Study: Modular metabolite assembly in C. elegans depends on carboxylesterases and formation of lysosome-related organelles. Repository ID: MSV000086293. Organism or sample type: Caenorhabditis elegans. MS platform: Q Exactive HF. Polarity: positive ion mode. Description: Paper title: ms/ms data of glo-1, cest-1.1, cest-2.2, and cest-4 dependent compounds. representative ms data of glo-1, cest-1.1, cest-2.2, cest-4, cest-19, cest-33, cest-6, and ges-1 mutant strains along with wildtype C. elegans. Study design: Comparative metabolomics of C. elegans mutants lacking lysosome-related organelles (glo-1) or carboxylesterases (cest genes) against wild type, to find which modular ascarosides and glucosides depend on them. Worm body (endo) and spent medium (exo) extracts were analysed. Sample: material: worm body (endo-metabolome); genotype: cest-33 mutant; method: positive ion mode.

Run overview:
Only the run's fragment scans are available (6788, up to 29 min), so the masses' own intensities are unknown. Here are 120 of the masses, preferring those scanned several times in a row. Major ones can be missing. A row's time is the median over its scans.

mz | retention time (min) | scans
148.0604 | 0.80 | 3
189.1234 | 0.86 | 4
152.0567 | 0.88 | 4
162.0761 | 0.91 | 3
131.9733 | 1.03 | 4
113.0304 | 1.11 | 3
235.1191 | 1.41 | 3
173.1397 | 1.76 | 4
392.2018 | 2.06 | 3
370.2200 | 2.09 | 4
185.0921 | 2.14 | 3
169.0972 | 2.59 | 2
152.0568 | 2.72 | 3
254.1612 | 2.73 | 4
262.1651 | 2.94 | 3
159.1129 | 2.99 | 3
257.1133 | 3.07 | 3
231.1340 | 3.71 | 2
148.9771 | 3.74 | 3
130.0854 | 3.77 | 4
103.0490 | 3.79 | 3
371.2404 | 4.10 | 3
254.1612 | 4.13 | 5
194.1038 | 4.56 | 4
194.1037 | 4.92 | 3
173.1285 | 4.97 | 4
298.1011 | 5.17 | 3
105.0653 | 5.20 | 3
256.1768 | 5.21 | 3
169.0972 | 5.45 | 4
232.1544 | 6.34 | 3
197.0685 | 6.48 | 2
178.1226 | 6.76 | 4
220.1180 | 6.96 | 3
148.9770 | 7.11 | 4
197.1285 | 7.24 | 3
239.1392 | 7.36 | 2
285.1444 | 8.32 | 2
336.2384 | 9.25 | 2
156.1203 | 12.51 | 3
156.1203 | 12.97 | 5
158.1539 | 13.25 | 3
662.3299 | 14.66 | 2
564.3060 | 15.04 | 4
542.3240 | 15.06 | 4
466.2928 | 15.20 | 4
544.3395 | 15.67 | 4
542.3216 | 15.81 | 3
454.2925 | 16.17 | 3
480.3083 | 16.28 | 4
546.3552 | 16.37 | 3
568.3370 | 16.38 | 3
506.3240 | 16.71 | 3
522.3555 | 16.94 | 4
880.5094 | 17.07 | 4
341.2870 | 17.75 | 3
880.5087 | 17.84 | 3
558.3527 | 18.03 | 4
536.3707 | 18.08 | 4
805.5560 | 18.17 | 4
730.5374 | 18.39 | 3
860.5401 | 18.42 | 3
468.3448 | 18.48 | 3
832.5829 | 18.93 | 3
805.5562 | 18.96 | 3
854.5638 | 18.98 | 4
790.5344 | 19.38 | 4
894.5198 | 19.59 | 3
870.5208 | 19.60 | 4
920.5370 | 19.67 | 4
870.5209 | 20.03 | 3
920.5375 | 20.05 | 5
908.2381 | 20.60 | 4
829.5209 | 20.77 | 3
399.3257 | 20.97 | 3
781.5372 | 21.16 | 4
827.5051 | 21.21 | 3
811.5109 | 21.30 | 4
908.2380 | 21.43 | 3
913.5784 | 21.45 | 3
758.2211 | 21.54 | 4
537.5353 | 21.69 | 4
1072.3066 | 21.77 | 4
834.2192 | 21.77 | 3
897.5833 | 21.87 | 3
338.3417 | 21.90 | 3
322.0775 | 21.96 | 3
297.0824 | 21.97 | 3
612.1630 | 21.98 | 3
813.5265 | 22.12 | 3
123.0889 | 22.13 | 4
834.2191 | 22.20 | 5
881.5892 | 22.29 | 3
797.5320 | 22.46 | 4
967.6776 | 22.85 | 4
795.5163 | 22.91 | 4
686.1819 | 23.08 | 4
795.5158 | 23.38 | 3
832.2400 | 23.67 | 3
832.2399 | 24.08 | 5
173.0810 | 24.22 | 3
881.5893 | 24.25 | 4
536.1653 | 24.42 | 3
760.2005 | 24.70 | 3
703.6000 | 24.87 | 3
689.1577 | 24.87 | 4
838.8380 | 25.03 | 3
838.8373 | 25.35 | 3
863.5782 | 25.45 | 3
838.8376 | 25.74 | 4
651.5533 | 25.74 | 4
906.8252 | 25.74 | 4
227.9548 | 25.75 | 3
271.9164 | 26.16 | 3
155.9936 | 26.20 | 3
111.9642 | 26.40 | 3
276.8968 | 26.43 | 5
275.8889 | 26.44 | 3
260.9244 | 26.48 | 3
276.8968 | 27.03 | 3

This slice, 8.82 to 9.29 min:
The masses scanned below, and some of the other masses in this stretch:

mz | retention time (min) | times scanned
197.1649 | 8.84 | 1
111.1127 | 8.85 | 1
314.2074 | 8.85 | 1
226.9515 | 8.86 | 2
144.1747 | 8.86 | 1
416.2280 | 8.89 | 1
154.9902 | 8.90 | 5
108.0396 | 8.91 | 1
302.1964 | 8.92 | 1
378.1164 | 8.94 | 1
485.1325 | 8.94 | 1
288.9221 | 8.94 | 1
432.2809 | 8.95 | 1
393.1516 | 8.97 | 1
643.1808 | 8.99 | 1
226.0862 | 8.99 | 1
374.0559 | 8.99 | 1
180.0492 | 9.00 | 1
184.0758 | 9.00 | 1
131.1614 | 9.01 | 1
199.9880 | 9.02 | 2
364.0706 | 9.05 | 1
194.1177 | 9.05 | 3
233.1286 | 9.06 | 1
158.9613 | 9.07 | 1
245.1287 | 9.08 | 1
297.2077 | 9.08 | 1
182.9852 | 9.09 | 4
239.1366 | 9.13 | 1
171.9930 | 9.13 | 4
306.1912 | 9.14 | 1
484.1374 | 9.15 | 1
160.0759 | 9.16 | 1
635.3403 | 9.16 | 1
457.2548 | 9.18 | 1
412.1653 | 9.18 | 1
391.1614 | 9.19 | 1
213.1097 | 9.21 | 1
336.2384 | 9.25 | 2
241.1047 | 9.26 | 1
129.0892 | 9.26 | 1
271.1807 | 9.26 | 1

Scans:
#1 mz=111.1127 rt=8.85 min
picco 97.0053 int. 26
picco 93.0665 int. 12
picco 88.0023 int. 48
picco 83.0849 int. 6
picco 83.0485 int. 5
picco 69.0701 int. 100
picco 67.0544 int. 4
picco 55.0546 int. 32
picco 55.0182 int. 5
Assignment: Not annotated.

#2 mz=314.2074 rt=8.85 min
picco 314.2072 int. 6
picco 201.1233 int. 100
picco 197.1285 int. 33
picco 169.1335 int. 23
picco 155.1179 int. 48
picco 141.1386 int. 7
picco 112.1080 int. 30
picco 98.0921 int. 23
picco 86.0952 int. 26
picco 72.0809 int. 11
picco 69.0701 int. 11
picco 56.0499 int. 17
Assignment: Best ion formula, uncertain: C15H28N3O4+. The call may need more than this one scan.

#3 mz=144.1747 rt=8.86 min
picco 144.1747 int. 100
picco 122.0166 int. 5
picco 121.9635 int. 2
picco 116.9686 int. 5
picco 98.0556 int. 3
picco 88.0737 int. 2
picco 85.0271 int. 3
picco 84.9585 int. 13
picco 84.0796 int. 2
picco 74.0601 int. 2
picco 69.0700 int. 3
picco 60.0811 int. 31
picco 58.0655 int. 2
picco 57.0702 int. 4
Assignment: Likely formula C9H21N ([M+H]+, ion C9H22N+). Confidence 0.70. Class: Organonitrogen compounds.
Fragment ions:
57.0702 C4H9+ (C5H13N lost)
58.0655 C3H8N+ (C6H14 lost)
60.0811 C3H10N+ (C6H12 lost)
69.0700 C5H9+
144.1747 C9H22N+ precursor

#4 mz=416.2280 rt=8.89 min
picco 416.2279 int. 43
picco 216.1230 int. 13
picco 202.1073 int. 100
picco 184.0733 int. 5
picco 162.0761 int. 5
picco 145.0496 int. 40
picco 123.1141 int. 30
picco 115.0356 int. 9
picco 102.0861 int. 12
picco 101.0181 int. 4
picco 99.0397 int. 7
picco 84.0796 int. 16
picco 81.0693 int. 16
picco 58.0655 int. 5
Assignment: Best ion formula, uncertain: C20H34NO8+. This scan alone may not settle the call.

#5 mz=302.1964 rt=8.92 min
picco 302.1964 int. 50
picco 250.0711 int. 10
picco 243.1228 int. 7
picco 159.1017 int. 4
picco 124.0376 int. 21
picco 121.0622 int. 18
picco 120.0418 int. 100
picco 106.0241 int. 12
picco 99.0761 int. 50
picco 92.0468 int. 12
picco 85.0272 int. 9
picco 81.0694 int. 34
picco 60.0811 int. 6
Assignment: Likely formula C15H27NO5 ([M+H]+, ion C15H28NO5+). This scan alone may not settle the call. Confidence 0.87.
Candidates for C15H27NO5 [M+H]+, with the chance of each:
11% CC1CCCC(CC(=O)OC(CC(=O)[O-])C[N+](C)(C)C)O1 (in silico)
3% CCC1CCC(CC(=O)OC(CC(=O)[O-])C[N+](C)(C)C)O1 (in silico)
86% not listed
Fragment ions:
60.0811 C3H10N+
81.0694 C6H9+
85.0272 C4H5O2+
124.0376 C6H6NO2+
302.1964 C15H28NO5+ precursor

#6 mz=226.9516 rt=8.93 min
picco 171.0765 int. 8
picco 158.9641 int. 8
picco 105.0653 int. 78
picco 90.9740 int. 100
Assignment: Reads as salt cluster ion. This scan alone may not settle the call. Confidence 0.95.

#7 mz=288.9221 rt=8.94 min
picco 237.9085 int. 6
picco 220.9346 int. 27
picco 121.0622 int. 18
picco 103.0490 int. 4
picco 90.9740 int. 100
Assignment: Reads as inorganic or metal-containing ion. Confidence 0.80.

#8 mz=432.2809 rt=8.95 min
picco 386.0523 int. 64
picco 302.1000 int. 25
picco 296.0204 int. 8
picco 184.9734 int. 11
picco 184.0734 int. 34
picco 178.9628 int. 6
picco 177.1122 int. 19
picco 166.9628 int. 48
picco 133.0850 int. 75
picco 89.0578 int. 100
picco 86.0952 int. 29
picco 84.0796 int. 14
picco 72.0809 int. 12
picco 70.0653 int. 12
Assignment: By mass alone: 133.0850 C6H13O3+. Possible markers: 133.0850 (polyethylene glycol unit).

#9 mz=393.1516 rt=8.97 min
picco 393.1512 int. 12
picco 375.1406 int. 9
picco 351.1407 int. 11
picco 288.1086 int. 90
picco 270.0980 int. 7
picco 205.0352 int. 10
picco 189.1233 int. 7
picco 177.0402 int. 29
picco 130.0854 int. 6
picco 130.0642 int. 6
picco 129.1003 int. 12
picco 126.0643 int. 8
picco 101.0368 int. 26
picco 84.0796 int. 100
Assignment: By mass alone: 130.0854 C6H12NO2+, 130.0642 C9H8N+.

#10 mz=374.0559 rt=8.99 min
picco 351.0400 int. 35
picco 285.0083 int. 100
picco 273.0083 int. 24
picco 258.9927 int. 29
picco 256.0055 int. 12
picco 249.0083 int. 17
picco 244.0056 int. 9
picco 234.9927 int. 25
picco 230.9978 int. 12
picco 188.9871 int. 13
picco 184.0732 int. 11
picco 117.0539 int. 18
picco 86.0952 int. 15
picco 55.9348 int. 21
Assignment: By mass alone: 117.0539 C5H9O3+.

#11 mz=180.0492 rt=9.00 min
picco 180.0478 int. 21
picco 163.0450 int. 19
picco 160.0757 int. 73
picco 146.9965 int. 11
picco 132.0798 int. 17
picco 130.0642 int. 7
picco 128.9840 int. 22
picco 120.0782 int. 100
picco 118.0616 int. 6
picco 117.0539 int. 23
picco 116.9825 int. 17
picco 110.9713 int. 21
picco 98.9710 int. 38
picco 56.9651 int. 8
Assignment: By mass alone: 117.0539 C5H9O3+.

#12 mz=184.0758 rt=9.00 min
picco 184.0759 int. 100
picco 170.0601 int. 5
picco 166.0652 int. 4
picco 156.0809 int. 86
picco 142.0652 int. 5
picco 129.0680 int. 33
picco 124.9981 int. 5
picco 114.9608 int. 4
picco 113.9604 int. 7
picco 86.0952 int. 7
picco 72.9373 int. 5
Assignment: Best ion formula, uncertain: C12H10NO+. May be an in-source fragment.

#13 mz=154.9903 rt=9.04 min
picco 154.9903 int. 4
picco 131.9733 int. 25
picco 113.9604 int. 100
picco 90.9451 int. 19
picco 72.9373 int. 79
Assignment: Reads as inorganic or metal-containing ion. Confidence 0.80.

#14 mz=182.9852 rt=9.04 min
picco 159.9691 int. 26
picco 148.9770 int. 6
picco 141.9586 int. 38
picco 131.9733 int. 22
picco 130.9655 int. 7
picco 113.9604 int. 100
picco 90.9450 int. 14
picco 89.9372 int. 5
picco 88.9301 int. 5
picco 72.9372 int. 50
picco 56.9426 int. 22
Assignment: Reads as inorganic or metal-containing ion. Confidence 0.80.

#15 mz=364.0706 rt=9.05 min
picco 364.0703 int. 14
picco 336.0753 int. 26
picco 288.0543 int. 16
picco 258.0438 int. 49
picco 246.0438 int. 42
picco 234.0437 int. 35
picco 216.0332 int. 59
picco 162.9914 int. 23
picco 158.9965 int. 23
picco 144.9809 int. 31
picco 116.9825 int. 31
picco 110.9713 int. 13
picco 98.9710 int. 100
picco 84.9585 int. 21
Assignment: Reads as metal adduct ion. Confidence 0.65.

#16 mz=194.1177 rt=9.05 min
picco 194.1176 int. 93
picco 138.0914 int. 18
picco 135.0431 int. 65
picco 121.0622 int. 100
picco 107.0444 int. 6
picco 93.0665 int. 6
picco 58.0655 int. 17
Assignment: The ion is C11H16NO2+. This scan alone may not settle the call.

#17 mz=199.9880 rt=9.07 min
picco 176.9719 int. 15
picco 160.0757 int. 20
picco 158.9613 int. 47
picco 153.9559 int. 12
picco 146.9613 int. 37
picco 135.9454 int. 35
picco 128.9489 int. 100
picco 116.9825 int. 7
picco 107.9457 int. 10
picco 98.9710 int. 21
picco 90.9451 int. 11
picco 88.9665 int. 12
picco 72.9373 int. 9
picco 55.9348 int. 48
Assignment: Reads as inorganic or metal-containing ion. Confidence 0.80.

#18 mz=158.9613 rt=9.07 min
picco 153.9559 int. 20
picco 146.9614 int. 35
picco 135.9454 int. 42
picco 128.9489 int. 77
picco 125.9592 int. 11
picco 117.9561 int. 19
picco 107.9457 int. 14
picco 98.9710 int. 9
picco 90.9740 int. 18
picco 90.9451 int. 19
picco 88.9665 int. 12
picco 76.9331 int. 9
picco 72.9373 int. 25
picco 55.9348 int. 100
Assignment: Reads as salt cluster ion. Confidence 0.80.

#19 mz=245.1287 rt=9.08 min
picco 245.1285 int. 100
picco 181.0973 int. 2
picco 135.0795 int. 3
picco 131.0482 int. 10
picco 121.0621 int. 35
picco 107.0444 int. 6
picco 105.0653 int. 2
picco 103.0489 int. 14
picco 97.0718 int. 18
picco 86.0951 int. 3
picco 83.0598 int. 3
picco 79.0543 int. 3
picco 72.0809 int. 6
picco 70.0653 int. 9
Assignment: By mass alone: 135.0795 C9H11O+, 83.0598 C4H7N2+.

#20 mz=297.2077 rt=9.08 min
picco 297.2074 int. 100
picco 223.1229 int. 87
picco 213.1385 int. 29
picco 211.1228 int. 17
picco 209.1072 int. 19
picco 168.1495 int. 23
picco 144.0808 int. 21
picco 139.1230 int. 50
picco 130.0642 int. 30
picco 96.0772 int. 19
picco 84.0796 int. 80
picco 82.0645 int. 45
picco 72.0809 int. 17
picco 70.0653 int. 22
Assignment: By mass alone: 130.0642 C9H8N+, 82.0645 C5H8N+. Possible markers: 130.0642 (indole methylene).

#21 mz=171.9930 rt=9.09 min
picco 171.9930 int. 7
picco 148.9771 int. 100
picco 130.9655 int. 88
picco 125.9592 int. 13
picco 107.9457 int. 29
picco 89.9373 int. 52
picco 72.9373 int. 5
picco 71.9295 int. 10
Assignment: Reads as inorganic or metal-containing ion. Confidence 0.80.

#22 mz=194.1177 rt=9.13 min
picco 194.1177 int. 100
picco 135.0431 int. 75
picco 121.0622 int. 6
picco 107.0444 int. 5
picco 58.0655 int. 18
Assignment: [M]+ of C11H16NO2; best candidate, uncertain: (4-carboxyphenyl)methyl-trimethylazanium, C[N+](C)(C)Cc1ccc(C(=O)O)cc1. Confidence 0.58.
Candidates for C11H16NO2 [M]+, with the chance of each:
58% (4-carboxyphenyl)methyl-trimethylazanium, C[N+](C)(C)Cc1ccc(C(=O)O)cc1
6% (3-carboxyphenyl)methyl-trimethylazanium, C[N+](C)(C)Cc1cccc(C(=O)O)c1
36% not listed
Fragment ions:
58.0655 C3H8N+
135.0431 C8H7O2+ (C3H9N lost)
194.1177 C11H16NO2+ precursor

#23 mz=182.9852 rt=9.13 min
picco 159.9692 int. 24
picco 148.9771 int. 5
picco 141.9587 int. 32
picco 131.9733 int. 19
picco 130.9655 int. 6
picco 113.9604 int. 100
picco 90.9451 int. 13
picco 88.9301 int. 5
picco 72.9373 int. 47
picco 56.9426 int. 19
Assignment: Reads as inorganic or metal-containing ion. Confidence 0.80.

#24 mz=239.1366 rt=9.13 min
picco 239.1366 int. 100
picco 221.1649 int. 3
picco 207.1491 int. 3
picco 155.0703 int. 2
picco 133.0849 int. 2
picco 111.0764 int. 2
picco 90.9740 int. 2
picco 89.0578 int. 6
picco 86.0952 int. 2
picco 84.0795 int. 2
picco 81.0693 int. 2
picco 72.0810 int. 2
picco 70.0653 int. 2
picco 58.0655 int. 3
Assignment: By mass alone: 133.0849 C6H13O3+, 81.0693 C6H9+. Possible markers: 133.0849 (polyethylene glycol unit).

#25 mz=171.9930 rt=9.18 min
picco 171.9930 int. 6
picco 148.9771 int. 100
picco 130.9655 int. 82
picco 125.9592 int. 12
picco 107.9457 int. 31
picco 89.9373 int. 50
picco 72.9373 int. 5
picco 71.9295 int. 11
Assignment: Reads as inorganic or metal-containing ion. Confidence 0.80.

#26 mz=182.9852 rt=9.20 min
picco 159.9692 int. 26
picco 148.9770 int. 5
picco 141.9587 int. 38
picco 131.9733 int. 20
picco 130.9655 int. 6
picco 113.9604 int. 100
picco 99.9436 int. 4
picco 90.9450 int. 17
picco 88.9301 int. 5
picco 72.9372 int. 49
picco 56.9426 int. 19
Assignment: Reads as inorganic or metal-containing ion. Confidence 0.80.

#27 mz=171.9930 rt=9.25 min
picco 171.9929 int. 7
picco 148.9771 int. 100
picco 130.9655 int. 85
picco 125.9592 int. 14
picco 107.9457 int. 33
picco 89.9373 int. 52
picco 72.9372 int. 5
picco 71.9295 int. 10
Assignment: Reads as inorganic or metal-containing ion. Confidence 0.80.

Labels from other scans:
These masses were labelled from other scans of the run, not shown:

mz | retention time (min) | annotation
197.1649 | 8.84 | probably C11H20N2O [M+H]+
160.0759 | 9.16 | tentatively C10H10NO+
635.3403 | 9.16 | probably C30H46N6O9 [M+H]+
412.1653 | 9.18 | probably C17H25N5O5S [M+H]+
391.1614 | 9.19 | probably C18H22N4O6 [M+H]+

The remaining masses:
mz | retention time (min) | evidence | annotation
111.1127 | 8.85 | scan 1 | unknown
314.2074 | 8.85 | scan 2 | tentatively C15H28N3O4+
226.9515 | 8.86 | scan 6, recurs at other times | probably a salt cluster ion (perhaps background, or a peak's tail)
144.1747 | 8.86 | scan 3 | probably C9H21N [M+H]+
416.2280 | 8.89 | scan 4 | tentatively C20H34NO8+
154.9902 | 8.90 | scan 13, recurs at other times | probably an inorganic or metal-containing ion (perhaps background, or a peak's tail)
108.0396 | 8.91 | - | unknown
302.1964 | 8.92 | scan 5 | probably C15H27NO5 [M+H]+
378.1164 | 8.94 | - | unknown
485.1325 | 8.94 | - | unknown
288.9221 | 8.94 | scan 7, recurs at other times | probably an inorganic or metal-containing ion (perhaps background, or a peak's tail)
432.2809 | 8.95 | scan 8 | unknown
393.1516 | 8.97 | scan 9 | unknown
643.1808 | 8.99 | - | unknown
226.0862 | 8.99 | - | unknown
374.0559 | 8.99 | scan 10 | unknown
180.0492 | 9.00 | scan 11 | unknown
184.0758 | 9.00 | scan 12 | tentatively C12H10NO+
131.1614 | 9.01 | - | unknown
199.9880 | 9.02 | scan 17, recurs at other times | probably an inorganic or metal-containing ion (perhaps background, or a peak's tail)
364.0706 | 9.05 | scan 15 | probably a metal adduct ion
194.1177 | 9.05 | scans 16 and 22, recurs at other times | tentatively (4-carboxyphenyl)methyl-trimethylazanium, C11H16NO2 [M]+, usually a lab contaminant (perhaps background, or a peak's tail)
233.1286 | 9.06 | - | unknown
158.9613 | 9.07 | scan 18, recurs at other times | probably a salt cluster ion (perhaps background, or a peak's tail)
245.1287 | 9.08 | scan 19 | unknown
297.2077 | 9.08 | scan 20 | unknown
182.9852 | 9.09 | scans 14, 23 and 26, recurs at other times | probably an inorganic or metal-containing ion (perhaps background, or a peak's tail)
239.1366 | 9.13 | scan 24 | unknown
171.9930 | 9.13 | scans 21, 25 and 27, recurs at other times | probably an inorganic or metal-containing ion (perhaps background, or a peak's tail)
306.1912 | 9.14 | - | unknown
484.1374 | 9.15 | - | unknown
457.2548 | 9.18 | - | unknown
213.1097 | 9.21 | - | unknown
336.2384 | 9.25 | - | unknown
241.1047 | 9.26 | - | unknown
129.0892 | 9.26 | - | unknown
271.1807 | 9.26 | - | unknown